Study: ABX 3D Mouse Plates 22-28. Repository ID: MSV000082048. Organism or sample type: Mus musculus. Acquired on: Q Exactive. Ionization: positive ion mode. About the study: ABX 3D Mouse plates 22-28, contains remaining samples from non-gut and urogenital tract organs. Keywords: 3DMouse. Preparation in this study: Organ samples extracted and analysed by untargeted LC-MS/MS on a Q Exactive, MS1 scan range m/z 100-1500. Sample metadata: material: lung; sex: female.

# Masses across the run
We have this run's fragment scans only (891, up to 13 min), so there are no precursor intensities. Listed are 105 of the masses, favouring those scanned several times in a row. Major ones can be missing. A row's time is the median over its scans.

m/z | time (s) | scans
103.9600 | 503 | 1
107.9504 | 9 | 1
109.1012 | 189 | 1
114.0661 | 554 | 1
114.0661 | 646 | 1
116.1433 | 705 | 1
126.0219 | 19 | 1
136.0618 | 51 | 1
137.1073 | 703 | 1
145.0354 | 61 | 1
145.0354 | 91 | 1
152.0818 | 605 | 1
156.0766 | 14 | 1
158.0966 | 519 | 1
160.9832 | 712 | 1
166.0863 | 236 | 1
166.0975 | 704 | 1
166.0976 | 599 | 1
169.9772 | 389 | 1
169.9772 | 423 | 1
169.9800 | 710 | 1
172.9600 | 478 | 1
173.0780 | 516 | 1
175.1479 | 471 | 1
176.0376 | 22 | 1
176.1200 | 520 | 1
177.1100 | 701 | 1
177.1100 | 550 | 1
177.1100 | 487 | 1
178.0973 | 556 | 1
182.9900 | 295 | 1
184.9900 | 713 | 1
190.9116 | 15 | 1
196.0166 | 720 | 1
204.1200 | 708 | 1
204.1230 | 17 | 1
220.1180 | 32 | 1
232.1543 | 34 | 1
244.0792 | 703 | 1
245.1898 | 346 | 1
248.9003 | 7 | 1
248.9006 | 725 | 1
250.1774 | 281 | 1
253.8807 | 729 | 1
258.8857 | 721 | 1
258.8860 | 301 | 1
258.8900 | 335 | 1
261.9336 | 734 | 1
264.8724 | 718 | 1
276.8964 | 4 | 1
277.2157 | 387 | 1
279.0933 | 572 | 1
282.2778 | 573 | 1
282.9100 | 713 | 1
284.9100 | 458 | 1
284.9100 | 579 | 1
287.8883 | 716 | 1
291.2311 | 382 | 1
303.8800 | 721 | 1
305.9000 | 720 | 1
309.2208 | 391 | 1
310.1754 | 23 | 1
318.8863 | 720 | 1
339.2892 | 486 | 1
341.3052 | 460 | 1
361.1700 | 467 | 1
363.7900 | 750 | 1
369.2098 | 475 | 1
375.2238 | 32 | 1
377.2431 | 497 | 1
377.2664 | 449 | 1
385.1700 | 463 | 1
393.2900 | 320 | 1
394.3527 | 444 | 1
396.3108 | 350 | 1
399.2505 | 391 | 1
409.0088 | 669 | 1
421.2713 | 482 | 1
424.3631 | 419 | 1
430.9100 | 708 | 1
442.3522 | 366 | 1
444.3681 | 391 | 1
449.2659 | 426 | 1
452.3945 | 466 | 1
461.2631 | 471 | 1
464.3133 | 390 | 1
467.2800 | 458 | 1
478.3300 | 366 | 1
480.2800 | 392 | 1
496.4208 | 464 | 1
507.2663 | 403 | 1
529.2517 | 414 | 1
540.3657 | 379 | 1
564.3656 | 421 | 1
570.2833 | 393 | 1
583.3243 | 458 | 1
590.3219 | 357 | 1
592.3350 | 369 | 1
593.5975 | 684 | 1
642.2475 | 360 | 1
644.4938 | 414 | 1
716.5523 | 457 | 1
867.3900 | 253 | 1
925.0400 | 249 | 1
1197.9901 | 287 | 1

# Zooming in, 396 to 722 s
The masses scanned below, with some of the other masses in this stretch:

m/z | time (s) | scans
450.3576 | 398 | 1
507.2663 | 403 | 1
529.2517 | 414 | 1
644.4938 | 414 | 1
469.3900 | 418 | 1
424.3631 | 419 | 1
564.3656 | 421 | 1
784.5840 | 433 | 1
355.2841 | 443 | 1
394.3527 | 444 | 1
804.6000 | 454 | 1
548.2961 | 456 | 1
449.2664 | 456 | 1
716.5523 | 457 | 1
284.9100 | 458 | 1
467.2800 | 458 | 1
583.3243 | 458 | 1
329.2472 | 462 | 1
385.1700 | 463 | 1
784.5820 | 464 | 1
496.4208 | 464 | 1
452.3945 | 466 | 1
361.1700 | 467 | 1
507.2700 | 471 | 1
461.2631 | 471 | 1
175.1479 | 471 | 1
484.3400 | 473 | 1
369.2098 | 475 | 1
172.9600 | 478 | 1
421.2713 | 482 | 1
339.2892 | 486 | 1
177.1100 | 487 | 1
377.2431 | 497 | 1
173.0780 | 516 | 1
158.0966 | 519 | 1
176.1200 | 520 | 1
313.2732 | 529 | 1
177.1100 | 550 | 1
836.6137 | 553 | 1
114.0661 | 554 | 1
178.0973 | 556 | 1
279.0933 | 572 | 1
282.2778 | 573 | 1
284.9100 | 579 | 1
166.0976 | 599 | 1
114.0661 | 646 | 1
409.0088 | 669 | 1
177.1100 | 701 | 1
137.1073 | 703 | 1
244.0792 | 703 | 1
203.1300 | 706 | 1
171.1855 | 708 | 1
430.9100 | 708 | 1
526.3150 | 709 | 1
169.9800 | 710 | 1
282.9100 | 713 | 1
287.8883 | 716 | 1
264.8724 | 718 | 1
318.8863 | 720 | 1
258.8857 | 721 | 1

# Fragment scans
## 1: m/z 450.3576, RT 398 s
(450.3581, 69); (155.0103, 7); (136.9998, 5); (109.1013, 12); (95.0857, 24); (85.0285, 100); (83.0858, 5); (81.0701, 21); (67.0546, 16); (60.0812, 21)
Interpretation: The ion is C27H48NO4+. (p = 1.00).
Peak assignments: 60.0812 C3H10N+; 67.0546 C5H7+; 81.0701 C6H9+; 83.0858 C6H11+; 85.0285 C4H5O2+; 95.0857 C7H11+; 109.1013 C8H13+; 450.3581 precursor

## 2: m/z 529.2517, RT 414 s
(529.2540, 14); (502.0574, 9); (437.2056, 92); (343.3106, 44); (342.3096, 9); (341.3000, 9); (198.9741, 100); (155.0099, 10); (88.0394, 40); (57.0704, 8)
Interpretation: Small ions: 88.0394 C3H6NO2+, 57.0704 C4H9+. No formula scored well. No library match.

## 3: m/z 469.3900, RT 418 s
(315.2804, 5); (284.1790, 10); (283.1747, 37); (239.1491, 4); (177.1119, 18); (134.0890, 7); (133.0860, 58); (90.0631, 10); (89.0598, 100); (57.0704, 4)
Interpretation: Small ions: 133.0860 C6H13O3+, 89.0598 C4H9O2+. No formula scored well. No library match.

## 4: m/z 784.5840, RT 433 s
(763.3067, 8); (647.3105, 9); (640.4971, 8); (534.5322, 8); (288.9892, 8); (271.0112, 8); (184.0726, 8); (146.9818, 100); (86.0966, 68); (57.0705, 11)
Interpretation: Ion C42H84NNaO8P+, likely [M+Na]+ of C42H84NO8P; structure open. (p = 0.91). Likely class: Glycerophospholipids.
Peak assignments: 57.0705 C4H9+; 86.0966 C5H12N+; 146.9818 C2H5NaO4P+

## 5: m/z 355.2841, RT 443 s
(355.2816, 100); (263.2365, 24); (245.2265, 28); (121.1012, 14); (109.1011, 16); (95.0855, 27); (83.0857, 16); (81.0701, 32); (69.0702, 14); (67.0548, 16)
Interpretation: Tentative: MG 18:2 (C21H38O4, [M+H]+).
Peak assignments: 81.0701 C6H9+; 83.0857 C6H11+; 95.0855 C7H11+; 109.1011 C8H13+; 121.1012 C9H13+; 245.2265 C18H29+; 263.2365 C18H31O+ loss of C3H8O3; 355.2816 precursor

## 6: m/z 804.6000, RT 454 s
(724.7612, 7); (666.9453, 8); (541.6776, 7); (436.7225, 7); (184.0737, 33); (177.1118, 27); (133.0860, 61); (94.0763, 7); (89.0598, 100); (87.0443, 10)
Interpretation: Small ions: 133.0860 C6H13O3+, 89.0598 C4H9O2+, 87.0443 C4H7O2+. No formula scored well. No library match.

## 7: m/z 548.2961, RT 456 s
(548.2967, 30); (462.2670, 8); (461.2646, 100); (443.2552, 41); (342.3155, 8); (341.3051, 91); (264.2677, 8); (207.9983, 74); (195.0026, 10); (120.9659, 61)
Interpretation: A weak lead: LPS 18:0, C24H48NO9P, [M+Na]+. (p = 0.59).
Peak assignments: 195.0026 C3H9NaO6P+; 207.9983 C3H8NNaO6P+; 264.2677 C18H34N+; 341.3051 C21H41O3+; 548.2967 precursor

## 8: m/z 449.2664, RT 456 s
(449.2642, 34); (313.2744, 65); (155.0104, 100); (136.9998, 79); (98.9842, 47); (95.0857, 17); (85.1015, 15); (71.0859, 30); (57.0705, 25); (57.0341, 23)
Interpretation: Small ions: 95.0857 C7H11+, 85.1015 C6H13+, 71.0859 C5H11+, 57.0705 C4H9+, 57.0341 C3H5O+. Ranked ion formulas (unconfirmed): C22H42O7P+, score 0.37. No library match.

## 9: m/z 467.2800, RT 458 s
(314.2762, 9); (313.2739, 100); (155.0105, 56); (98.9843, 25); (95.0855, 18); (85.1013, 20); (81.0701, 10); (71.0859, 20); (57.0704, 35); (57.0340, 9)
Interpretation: Tentative composition C29H39O5+. This ion alone may not settle the call.

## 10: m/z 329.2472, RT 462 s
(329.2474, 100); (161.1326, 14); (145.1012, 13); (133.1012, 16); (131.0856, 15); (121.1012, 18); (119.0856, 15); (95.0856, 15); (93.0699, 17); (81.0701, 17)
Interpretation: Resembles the [M+H-H2O]+ spectrum of FA 20:4;O (m/z 303.2319); the precursor differs by +C2H2. (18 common, 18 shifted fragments) Ion formula C22H33O2+. Suggests C2H2 more (two carbons and a double bond). The link is tentative.
Peak assignments: 81.0701 C6H9+; 93.0699 C7H9+; 95.0856 C7H11+; 119.0856 C9H11+; 121.1012 C9H13+; 131.0856 C10H11+ loss of C12H22O2; 133.1012 C10H13+ loss of C12H20O2; 145.1012 C11H13+ loss of C11H20O2; 161.1326 C12H17+ loss of C10H16O2; 329.2474 precursor

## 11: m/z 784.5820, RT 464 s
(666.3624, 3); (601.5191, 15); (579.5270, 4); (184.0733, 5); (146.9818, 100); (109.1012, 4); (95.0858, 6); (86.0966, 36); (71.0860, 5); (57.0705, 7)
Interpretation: Ion C42H84NNaO8P+, likely [M+Na]+ of C42H84NO8P; structure open. (p = 0.94).
Peak assignments: 57.0705 C4H9+; 71.0860 C5H11+; 86.0966 C5H12N+; 95.0858 C7H11+; 109.1012 C8H13+; 146.9818 C2H5NaO4P+

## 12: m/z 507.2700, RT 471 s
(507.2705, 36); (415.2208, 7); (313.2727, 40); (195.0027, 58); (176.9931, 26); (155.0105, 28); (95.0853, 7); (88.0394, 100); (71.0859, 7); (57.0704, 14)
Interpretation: Tentative composition C22H45NaO9P+. (p = 0.62).
Peak assignments: 57.0704 C4H9+; 71.0859 C5H11+; 95.0853 C7H11+; 176.9931 C3H7NaO5P+; 195.0027 C3H9NaO6P+; 313.2727 C19H37O3+ loss of C3H8NaO6P; 415.2208 C19H37NaO6P+ loss of C3H8O3; 507.2705 precursor

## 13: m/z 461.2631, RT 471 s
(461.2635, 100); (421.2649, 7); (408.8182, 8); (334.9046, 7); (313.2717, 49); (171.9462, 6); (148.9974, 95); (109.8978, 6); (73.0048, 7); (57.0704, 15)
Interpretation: Ion C21H43NaO7P+, likely [M+Na]+ of C21H43O7P; structure open. This scan alone may not settle the call. (p = 0.89).
Chance of each structure for C21H43O7P [M+Na]+: 44% CCCCCCCCCCCCCCCC(=O)OCC(O)COP(=O)(OC)OC; 18% CCCCCCCCCCCCCCCC(=O)OCC(O)COP(=O)(O)OCC; 38% something else
Peak assignments: 57.0704 C4H9+; 148.9974 C2H7NaO4P+; 461.2635 precursor

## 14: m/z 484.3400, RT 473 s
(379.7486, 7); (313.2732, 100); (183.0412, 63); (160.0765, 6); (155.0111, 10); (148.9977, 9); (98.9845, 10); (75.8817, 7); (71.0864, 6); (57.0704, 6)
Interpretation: Small ions: 57.0704 C4H9+. Ranked ion formulas (unconfirmed): C23H51NO7P+, score 0.48. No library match.

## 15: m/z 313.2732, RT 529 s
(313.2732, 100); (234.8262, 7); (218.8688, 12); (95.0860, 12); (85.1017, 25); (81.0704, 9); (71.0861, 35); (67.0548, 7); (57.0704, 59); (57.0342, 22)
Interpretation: Likely the lipid MG 16:0 (C19H38O4, [M+H-H2O]+). (p = 0.79).
Peak assignments: 57.0342 C3H5O+; 57.0704 C4H9+; 67.0548 C5H7+; 71.0861 C5H11+; 81.0704 C6H9+; 85.1017 C6H13+; 95.0860 C7H11+; 313.2732 precursor

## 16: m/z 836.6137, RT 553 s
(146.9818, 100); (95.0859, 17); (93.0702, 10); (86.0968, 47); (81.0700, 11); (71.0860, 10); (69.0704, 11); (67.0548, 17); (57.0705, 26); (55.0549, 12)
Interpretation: Small ions: 95.0859 C7H11+, 93.0702 C7H9+, 86.0968 C5H12N+, 81.0700 C6H9+, 71.0860 C5H11+, 69.0704 C5H9+, 67.0548 C5H7+. No formula scored well. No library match.

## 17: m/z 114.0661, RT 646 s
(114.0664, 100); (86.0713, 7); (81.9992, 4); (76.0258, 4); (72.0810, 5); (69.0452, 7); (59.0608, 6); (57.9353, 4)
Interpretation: Ion C4H8N3O+, likely [M+H]+ of C4H7N3O; structure open. (p = 0.96).
Chance of each structure for C4H7N3O [M+H]+: 9% N-(4,5-dihydro-1H-imidazol-5-yl)formamide, O=CNC1CN=CN1; 5% 5-methyl-2,5-dihydro-1H-1,2,4-triazin-6-one, CC1N=CNNC1=O; 5% Creatinine, CN1CC(=O)NC1=N; 81% something else
Peak assignments: 59.0608 C2H7N2+ loss of C2HNO; 69.0452 C3H5N2+ loss of CH3NO; 86.0713 C3H8N3+ loss of CO; 114.0664 precursor

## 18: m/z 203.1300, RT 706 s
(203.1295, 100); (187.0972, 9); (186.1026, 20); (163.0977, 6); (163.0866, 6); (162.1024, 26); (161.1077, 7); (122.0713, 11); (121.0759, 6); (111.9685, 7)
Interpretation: The ion is C11H15N4+. (p = 0.90).
Peak assignments: 121.0759 C7H9N2+ loss of C4H6N2; 122.0713 C6H8N3+ loss of C5H7N; 161.1077 C10H13N2+ loss of CH2N2; 162.1024 C9H12N3+ loss of C2H3N; 163.0977 C8H11N4+ loss of C3H4; 186.1026 C11H12N3+ loss of NH3; 187.0972 C10H11N4+ loss of CH4; 203.1295 precursor

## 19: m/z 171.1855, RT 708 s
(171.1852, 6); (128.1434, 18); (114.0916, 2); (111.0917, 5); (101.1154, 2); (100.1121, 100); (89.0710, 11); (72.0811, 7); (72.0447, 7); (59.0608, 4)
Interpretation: The ion is C10H23N2+. (p = 0.98).
Peak assignments: 72.0811 C4H10N+ loss of C6H13N; 100.1121 C6H14N+ loss of C4H9N; 128.1434 C8H18N+ loss of C2H5N; 171.1852 precursor

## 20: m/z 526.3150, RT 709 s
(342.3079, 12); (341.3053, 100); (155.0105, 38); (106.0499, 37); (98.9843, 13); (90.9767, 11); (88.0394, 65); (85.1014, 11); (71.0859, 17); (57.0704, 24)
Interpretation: A weak lead: LPS 18:0, C24H48NO9P, [M+H]+. (p = 0.69).
Peak assignments: 57.0704 C4H9+; 71.0859 C5H11+; 85.1014 C6H13+; 88.0394 C3H6NO2+; 98.9843 H4O4P+; 106.0499 C3H8NO3+; 155.0105 C3H8O5P+; 341.3053 C21H41O3+ loss of C3H8NO6P

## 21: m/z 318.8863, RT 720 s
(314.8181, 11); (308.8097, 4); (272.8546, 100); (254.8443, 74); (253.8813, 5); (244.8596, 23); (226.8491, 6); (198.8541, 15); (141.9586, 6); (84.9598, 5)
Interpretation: Likely inorganic or metal-containing ion. (p = 0.80)

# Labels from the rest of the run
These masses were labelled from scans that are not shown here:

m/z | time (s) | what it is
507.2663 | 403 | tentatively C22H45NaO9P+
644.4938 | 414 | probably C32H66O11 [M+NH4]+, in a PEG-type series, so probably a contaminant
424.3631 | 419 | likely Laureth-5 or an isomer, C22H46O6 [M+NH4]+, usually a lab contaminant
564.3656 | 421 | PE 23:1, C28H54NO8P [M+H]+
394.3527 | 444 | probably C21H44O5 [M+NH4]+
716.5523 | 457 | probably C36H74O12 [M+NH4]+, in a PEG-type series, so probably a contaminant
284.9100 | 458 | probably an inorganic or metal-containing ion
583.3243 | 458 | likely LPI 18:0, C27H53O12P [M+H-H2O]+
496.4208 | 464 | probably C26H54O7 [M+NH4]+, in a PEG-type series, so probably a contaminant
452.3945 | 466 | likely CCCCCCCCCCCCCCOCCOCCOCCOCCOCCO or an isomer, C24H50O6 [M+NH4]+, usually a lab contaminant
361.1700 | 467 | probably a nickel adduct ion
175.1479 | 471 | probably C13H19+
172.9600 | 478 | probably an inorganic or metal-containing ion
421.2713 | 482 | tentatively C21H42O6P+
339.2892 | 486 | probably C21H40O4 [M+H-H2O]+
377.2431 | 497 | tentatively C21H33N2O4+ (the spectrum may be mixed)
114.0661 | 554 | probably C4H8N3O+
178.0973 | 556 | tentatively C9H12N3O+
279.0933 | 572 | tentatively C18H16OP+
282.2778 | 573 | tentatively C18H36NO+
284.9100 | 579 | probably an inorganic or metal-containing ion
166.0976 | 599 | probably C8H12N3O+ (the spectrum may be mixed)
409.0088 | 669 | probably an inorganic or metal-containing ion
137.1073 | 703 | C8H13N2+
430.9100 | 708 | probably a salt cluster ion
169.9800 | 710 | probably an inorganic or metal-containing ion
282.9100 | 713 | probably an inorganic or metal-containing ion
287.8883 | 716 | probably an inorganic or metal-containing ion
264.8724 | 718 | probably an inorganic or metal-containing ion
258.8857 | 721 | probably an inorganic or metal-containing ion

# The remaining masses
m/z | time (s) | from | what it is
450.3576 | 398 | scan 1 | C27H48NO4+
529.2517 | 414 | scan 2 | unassigned
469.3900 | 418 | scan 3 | unassigned
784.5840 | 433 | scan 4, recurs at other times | probably C42H84NO8P [M+Na]+ (perhaps background, or a peak's tail)
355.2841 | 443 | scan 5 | tentatively MG 18:2 or an isomer, C21H38O4 [M+H]+
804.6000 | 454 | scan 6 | unassigned
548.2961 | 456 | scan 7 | tentatively LPS 18:0, C24H48NO9P [M+Na]+
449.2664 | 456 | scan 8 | unassigned
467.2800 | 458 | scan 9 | tentatively C29H39O5+
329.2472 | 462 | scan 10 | C22H33O2+
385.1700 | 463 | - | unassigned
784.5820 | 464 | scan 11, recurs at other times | probably C42H84NO8P [M+Na]+ (perhaps background, or a peak's tail)
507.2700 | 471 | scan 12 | tentatively C22H45NaO9P+
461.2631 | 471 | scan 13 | probably C21H43O7P [M+Na]+
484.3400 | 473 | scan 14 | unassigned
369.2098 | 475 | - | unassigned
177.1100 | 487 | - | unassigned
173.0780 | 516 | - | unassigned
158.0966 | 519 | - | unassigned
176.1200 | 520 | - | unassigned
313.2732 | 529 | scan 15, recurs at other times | likely MG 16:0, C19H38O4 [M+H-H2O]+ (perhaps background, or a peak's tail)
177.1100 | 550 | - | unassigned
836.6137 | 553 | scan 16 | unassigned
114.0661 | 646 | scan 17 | probably C4H7N3O [M+H]+
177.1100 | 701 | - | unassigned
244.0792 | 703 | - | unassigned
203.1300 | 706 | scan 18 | C11H15N4+
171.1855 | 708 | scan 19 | C10H23N2+
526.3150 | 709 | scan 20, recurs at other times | tentatively LPS 18:0, C24H48NO9P [M+H]+ (perhaps background, or a peak's tail)
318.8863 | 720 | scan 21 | probably an inorganic or metal-containing ion